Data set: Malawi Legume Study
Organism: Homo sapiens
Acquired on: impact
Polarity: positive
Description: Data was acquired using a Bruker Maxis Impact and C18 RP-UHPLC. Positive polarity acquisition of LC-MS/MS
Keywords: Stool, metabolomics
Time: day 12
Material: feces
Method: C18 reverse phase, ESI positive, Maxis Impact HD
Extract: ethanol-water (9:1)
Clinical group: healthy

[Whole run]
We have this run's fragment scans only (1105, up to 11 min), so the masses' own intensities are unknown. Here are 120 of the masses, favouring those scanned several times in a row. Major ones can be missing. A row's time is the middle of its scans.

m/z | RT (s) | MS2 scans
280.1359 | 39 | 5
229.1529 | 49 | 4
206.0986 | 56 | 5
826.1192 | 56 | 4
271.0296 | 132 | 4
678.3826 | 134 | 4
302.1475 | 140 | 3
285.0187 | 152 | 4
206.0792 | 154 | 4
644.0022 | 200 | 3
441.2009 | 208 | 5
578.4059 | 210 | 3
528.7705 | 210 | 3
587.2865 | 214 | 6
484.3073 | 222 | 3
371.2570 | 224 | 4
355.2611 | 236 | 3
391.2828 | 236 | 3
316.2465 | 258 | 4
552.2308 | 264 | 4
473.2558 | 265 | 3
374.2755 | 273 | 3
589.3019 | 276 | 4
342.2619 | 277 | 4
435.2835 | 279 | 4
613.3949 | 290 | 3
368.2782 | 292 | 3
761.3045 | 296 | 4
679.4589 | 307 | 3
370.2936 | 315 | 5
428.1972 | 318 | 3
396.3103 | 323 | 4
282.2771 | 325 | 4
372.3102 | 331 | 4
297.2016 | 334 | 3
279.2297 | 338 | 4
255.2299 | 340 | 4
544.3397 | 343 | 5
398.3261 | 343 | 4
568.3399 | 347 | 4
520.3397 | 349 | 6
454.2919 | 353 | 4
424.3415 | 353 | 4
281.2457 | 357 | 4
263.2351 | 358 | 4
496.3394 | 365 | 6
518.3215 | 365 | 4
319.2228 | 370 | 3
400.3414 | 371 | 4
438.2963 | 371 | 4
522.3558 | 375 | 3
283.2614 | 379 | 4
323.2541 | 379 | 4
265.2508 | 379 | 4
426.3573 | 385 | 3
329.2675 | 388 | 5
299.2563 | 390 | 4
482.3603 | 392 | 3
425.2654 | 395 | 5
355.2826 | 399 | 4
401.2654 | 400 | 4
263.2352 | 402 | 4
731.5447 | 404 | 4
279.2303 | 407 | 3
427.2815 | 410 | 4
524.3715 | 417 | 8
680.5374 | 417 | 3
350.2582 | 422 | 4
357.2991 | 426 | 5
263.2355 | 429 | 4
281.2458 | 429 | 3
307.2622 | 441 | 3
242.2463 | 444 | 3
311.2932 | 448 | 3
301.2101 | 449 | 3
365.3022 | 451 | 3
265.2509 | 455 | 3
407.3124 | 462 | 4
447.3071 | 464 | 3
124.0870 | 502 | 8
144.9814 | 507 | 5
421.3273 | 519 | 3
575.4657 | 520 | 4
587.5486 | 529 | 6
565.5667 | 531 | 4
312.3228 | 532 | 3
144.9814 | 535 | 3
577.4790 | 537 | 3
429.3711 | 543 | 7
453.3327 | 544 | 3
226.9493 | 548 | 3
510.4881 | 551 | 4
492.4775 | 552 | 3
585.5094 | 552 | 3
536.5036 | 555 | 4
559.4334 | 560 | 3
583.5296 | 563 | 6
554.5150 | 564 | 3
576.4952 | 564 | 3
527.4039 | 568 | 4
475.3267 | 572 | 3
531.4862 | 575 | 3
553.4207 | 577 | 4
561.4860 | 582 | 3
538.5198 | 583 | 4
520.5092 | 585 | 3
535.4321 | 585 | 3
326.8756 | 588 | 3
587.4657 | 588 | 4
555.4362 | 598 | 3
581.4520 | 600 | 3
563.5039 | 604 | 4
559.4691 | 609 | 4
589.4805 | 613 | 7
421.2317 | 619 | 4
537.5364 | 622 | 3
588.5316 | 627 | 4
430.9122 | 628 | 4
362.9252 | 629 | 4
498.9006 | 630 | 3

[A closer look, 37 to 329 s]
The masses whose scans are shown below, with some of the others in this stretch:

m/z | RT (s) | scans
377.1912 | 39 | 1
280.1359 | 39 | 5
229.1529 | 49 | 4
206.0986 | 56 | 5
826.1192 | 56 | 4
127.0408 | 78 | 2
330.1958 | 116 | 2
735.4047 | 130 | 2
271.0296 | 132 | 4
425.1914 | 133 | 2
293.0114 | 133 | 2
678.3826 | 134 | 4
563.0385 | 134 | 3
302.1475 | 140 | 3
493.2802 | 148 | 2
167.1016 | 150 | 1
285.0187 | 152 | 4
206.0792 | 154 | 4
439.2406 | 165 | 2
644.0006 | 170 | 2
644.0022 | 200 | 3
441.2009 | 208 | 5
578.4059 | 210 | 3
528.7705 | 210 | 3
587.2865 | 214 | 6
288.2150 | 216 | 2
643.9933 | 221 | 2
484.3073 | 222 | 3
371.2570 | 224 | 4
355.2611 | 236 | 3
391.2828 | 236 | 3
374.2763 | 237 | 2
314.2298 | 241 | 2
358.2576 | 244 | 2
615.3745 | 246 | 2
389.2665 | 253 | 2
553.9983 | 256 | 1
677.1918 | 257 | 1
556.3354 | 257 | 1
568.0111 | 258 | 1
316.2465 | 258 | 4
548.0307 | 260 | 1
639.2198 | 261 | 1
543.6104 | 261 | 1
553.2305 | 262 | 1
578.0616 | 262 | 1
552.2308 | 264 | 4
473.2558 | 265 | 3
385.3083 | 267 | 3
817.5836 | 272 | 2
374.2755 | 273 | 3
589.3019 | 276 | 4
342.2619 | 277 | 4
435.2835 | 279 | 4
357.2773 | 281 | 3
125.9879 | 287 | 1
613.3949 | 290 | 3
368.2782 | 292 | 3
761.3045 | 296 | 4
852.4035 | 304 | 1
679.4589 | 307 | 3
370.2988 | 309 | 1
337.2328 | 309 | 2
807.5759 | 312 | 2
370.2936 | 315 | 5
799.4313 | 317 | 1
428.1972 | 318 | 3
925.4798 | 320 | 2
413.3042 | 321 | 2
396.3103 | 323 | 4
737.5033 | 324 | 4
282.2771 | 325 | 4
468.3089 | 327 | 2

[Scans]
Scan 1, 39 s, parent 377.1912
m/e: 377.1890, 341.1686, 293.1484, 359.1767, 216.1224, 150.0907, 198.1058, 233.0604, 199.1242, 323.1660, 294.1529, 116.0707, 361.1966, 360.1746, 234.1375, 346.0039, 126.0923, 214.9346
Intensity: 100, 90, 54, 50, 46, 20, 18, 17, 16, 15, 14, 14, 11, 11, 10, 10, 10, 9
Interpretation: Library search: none. No confident formula. Losses from the precursor: 2 H2O to 341.1686. By mass alone: 126.0923 C7H12NO+, 116.0707 C5H10NO2+.

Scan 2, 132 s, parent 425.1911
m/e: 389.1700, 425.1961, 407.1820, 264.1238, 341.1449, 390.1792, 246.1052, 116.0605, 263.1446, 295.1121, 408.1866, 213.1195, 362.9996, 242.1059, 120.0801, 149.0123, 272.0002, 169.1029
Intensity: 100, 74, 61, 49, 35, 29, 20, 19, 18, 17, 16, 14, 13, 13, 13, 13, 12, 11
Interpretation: Ion formula probably C21H25N6O4+. A better scan would help confirm this.
Peak assignments:
120.0801 C8H10N+
295.1121 C11H15N6O4+
389.1700 C21H21N6O2+ loss of 2 H2O
407.1820 C21H23N6O3+ loss of H2O
425.1961 C21H25N6O4+ (precursor)

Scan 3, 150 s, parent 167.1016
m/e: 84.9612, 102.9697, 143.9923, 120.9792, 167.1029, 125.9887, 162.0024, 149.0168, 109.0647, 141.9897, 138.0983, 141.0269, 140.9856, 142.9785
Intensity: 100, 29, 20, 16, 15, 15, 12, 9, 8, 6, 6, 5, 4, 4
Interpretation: Reads as inorganic or metal-containing ion.

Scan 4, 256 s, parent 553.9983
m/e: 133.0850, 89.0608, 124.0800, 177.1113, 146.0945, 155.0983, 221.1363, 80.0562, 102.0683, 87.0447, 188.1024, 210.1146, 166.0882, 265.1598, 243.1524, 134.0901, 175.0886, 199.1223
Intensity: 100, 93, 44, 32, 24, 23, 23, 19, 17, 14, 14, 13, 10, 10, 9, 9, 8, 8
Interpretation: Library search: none. No confident formula. By mass alone: 89.0608 C4H9O2+, 87.0447 C4H7O2+. Possible markers: 89.0608 (polyethylene glycol unit).

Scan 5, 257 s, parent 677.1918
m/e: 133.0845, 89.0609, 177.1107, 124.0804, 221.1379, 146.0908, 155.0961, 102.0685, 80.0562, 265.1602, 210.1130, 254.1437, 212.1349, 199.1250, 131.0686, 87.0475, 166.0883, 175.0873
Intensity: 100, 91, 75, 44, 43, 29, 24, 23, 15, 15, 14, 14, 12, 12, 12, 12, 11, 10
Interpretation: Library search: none. No confident formula. By mass alone: 146.0908 C5H12N3O2+, 89.0609 C4H9O2+. Possible markers: 89.0609 (polyethylene glycol unit).

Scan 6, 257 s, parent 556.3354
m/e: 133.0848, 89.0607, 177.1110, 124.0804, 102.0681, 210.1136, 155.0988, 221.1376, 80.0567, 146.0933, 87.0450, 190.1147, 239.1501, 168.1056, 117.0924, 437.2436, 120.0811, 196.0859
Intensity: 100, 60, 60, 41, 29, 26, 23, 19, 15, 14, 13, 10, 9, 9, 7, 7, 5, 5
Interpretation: Ion formula probably C31H51KNO5+. Another ion of the same compound would help confirm this.
Peak assignments:
87.0450 C4H7O2+
120.0811 C8H10N+
210.1136 C11H16NO3+
437.2436 C26H38KO3+

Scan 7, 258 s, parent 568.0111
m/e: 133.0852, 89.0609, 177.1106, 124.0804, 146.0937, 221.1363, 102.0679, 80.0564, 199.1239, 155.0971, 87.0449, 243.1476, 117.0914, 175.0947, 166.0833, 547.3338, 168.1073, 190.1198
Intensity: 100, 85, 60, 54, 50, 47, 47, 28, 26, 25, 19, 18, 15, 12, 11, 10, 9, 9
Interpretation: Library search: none. No confident formula. By mass alone: 89.0609 C4H9O2+, 87.0449 C4H7O2+. Possible markers: 89.0609 (polyethylene glycol unit).

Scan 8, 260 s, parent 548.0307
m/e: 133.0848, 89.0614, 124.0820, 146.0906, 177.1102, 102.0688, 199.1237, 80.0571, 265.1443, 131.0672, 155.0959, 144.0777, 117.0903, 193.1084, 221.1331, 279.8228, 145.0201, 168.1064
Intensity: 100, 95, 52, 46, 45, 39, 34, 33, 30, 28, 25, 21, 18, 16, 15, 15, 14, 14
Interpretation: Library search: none. No confident formula. By mass alone: 146.0906 C5H12N3O2+.

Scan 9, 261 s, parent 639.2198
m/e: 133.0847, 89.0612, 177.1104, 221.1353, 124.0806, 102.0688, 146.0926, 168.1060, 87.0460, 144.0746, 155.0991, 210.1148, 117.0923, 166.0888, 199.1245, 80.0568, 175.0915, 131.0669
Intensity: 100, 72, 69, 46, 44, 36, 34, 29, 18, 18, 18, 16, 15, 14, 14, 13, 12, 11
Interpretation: Ion C33H36KN4O7+, likely [M+K]+ of C33H36N4O7; structure open. Another ion of the same compound would help confirm this.
Peak assignments:
146.0926 C5H12N3O2+

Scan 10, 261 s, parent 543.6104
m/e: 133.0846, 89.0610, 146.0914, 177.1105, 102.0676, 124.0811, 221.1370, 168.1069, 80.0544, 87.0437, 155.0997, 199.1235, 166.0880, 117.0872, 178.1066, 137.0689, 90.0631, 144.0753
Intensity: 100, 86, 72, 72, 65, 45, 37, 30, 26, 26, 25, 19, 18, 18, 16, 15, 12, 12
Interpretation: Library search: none. No confident formula. By mass alone: 144.0753 C5H10N3O2+, 89.0610 C4H9O2+, 87.0437 C4H7O2+. Possible markers: 89.0610 (polyethylene glycol unit).

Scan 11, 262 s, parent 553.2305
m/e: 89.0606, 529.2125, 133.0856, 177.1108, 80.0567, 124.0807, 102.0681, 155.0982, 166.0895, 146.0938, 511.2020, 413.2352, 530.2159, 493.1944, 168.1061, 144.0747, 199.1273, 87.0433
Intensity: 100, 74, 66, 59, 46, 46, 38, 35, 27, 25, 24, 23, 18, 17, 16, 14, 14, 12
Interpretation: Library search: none. No confident formula. By mass alone: 89.0606 C4H9O2+, 87.0433 C4H7O2+. Possible markers: 89.0606 (polyethylene glycol unit).

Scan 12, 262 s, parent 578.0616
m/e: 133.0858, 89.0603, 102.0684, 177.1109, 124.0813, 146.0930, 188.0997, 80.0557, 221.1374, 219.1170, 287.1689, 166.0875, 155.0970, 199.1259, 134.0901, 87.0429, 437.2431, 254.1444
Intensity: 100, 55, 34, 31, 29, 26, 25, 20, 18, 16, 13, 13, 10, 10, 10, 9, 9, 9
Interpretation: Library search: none. No confident formula. By mass alone: 89.0603 C4H9O2+, 87.0429 C4H7O2+. Possible markers: 89.0603 (polyethylene glycol unit).

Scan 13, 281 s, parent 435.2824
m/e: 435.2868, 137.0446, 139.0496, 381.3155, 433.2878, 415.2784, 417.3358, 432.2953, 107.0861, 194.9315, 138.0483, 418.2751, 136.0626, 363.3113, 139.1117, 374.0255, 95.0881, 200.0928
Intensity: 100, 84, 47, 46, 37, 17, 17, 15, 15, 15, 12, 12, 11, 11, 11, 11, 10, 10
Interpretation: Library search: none. No confident formula. Losses from the precursor: HF to 415.2784. By mass alone: 107.0861 C8H11+.

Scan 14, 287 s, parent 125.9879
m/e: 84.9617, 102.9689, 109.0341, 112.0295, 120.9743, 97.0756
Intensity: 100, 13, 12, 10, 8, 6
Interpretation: Reads as inorganic or metal-containing ion. A better scan would help confirm this.

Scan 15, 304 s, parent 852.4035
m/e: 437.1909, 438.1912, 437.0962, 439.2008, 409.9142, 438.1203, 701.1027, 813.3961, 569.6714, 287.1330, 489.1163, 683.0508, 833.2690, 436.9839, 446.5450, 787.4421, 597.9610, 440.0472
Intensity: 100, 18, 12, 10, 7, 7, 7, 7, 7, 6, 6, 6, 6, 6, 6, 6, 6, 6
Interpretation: Ion formula probably C48H60NaO12+. The selected precursor is its M+1 isotope peak.

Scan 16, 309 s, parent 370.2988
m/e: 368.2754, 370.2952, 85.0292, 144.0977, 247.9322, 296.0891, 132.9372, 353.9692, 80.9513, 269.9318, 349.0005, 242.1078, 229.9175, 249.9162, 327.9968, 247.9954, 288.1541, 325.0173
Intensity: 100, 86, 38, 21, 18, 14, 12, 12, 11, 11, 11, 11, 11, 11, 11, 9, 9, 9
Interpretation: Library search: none. No confident formula. By mass alone: 85.0292 C4H5O2+.

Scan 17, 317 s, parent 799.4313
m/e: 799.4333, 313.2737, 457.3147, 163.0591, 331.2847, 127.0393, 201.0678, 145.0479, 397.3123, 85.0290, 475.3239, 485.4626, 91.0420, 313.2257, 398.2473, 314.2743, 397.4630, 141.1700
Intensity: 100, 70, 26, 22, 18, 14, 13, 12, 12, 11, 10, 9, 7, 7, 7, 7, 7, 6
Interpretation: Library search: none. No confident formula. Losses from the precursor: C12H20O10 to 475.3239. By mass alone: 85.0290 C4H5O2+.

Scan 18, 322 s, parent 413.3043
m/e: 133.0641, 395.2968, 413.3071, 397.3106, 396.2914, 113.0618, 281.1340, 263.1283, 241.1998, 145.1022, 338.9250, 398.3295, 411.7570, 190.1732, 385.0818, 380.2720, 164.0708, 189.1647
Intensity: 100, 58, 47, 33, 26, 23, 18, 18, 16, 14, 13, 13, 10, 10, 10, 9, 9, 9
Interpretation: Composition C27H41O3+; not identified further. A better scan would help confirm this.
Possible structures for C27H40O3 [M+H]+ (probability):
Calcipotriol, C=C1C(=CC=C2CCCC3(C)C2CCC3C(C)C=CC(O)C2CC2)CC(O)CC1O (0.20)
other (0.80)
Peak assignments:
133.0641 C9H9O+
145.1022 C11H13+
189.1647 C14H21+
395.2968 C27H39O2+ loss of H2O
413.3071 C27H41O3+ (precursor)

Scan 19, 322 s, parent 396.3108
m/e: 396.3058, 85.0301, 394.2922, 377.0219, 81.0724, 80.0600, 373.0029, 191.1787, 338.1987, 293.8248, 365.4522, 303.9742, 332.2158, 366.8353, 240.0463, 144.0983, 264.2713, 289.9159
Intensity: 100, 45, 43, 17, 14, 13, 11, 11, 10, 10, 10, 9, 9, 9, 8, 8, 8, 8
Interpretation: Ion formula probably C23H42NO4+. A better scan would help confirm this.

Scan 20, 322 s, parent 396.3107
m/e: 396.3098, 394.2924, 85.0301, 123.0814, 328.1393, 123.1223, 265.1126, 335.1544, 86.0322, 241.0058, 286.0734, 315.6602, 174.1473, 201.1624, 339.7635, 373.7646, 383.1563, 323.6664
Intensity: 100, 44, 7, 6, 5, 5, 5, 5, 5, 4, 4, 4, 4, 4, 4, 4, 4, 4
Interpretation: Composition C23H42NO4+; not identified further. A better scan would help confirm this.

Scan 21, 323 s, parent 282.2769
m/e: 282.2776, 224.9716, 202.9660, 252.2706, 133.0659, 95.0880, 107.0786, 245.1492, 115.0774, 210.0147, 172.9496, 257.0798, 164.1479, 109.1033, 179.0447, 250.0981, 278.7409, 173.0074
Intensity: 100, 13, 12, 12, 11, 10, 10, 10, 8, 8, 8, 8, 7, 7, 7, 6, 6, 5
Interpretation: Composition C18H36NO+; not identified further. A better scan would help confirm this.

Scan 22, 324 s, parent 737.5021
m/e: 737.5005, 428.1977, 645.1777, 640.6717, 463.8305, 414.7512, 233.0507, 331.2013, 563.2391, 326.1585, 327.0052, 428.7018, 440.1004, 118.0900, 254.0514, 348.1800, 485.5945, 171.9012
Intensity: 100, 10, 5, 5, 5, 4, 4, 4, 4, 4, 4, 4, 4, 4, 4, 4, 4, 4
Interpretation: Ion formula probably C36H74NaO13+. Another ion of the same compound would help confirm this.

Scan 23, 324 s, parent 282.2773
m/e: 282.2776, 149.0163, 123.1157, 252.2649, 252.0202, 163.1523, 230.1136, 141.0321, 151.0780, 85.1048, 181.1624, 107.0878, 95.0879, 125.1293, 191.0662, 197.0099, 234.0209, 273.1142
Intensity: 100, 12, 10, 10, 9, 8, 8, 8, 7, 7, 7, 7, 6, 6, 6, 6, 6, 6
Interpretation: Ion formula probably C18H36NO+. A better scan would help confirm this.

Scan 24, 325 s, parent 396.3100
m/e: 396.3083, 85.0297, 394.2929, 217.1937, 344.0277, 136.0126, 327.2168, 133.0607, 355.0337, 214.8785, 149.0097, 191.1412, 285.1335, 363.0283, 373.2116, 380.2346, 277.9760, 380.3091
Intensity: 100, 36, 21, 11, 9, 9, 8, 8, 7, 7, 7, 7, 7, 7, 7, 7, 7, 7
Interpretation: Ion formula probably C23H42NO4+.

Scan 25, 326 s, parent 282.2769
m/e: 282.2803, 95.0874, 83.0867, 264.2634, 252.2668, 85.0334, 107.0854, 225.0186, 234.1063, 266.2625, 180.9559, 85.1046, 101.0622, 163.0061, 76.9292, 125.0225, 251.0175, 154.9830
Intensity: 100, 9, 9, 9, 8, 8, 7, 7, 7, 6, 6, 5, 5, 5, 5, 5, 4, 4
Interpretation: Composition C18H36NO+; not identified further. A better scan would help confirm this.

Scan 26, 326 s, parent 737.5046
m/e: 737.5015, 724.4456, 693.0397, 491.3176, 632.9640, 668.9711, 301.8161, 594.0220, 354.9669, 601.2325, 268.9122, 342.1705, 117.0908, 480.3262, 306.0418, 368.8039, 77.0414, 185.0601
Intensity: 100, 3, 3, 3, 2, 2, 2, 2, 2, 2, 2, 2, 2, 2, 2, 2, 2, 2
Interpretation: Ion formula probably C36H74NaO13+. Another ion of the same compound would help confirm this.

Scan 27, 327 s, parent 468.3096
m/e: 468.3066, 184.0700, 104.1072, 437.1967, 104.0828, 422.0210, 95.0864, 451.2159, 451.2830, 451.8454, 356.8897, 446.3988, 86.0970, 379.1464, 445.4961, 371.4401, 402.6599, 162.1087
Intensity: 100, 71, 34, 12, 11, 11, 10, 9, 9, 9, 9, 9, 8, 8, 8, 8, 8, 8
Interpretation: Ion formula probably C22H47NO7P+.

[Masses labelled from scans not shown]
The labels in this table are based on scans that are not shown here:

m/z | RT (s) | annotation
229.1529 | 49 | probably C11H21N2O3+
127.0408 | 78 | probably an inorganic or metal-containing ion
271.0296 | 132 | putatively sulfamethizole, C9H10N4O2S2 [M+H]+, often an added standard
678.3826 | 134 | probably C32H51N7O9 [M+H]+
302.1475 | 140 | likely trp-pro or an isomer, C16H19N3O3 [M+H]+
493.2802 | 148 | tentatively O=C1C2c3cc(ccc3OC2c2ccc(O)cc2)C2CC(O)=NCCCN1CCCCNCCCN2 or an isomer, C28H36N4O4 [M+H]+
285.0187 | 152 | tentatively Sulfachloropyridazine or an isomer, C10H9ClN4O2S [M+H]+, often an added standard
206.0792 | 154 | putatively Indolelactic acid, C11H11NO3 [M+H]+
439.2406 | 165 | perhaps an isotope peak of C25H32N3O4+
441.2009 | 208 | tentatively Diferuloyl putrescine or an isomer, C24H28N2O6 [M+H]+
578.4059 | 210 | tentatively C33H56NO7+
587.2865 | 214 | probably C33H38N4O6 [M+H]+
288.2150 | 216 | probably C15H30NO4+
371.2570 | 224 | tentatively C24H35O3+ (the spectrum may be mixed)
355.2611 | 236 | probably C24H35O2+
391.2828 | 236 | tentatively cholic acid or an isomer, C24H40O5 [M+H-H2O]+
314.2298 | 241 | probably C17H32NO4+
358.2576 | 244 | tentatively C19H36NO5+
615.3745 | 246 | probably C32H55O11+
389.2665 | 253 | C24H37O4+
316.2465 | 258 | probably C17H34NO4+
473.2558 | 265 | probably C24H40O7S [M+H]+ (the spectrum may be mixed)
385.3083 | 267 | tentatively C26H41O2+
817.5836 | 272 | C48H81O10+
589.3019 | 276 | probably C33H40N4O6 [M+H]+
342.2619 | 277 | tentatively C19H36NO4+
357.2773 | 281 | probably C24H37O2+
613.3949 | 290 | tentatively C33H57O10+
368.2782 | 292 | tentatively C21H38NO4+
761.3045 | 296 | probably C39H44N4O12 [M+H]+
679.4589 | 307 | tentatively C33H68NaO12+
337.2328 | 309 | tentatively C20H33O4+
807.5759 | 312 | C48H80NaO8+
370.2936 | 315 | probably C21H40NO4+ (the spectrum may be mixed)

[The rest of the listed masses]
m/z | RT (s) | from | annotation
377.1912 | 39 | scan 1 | not assigned
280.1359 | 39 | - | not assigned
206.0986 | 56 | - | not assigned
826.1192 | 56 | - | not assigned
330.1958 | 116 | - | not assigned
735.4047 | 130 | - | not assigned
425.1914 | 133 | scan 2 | tentatively C21H25N6O4+
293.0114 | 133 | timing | probably [M+Na]+ of the molecule that gives 271.0296 (putatively sulfamethizole), often an added standard
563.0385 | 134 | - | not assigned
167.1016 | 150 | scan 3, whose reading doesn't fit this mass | not assigned
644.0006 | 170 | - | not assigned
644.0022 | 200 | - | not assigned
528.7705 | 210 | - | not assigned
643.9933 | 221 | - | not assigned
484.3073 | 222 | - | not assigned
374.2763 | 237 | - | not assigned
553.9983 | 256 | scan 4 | not assigned
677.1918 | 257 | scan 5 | not assigned
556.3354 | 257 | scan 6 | tentatively C31H51KNO5+
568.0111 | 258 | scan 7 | not assigned
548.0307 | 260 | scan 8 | not assigned
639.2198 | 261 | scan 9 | probably C33H36N4O7 [M+K]+
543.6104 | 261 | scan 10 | not assigned
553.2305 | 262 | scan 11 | not assigned
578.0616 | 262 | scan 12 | not assigned
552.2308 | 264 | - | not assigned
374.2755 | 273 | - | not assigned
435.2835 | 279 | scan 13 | not assigned
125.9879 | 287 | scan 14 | probably an inorganic or metal-containing ion
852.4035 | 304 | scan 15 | perhaps an isotope peak of C48H60NaO12+
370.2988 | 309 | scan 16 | not assigned
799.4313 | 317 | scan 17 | not assigned
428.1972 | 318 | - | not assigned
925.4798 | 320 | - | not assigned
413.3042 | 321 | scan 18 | probably C27H41O3+
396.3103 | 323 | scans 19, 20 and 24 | tentatively C23H42NO4+
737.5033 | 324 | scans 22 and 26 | tentatively C36H74NaO13+
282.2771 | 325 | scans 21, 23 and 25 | probably C18H36NO+
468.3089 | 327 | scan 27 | tentatively C22H47NO7P+

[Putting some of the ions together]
- At 132 s, 2 masses probably come from one molecule, putatively sulfamethizole (C9H10N4O2S2), often an added standard: 271.0296 [M+H]+ and 293.0114 [M+Na]+.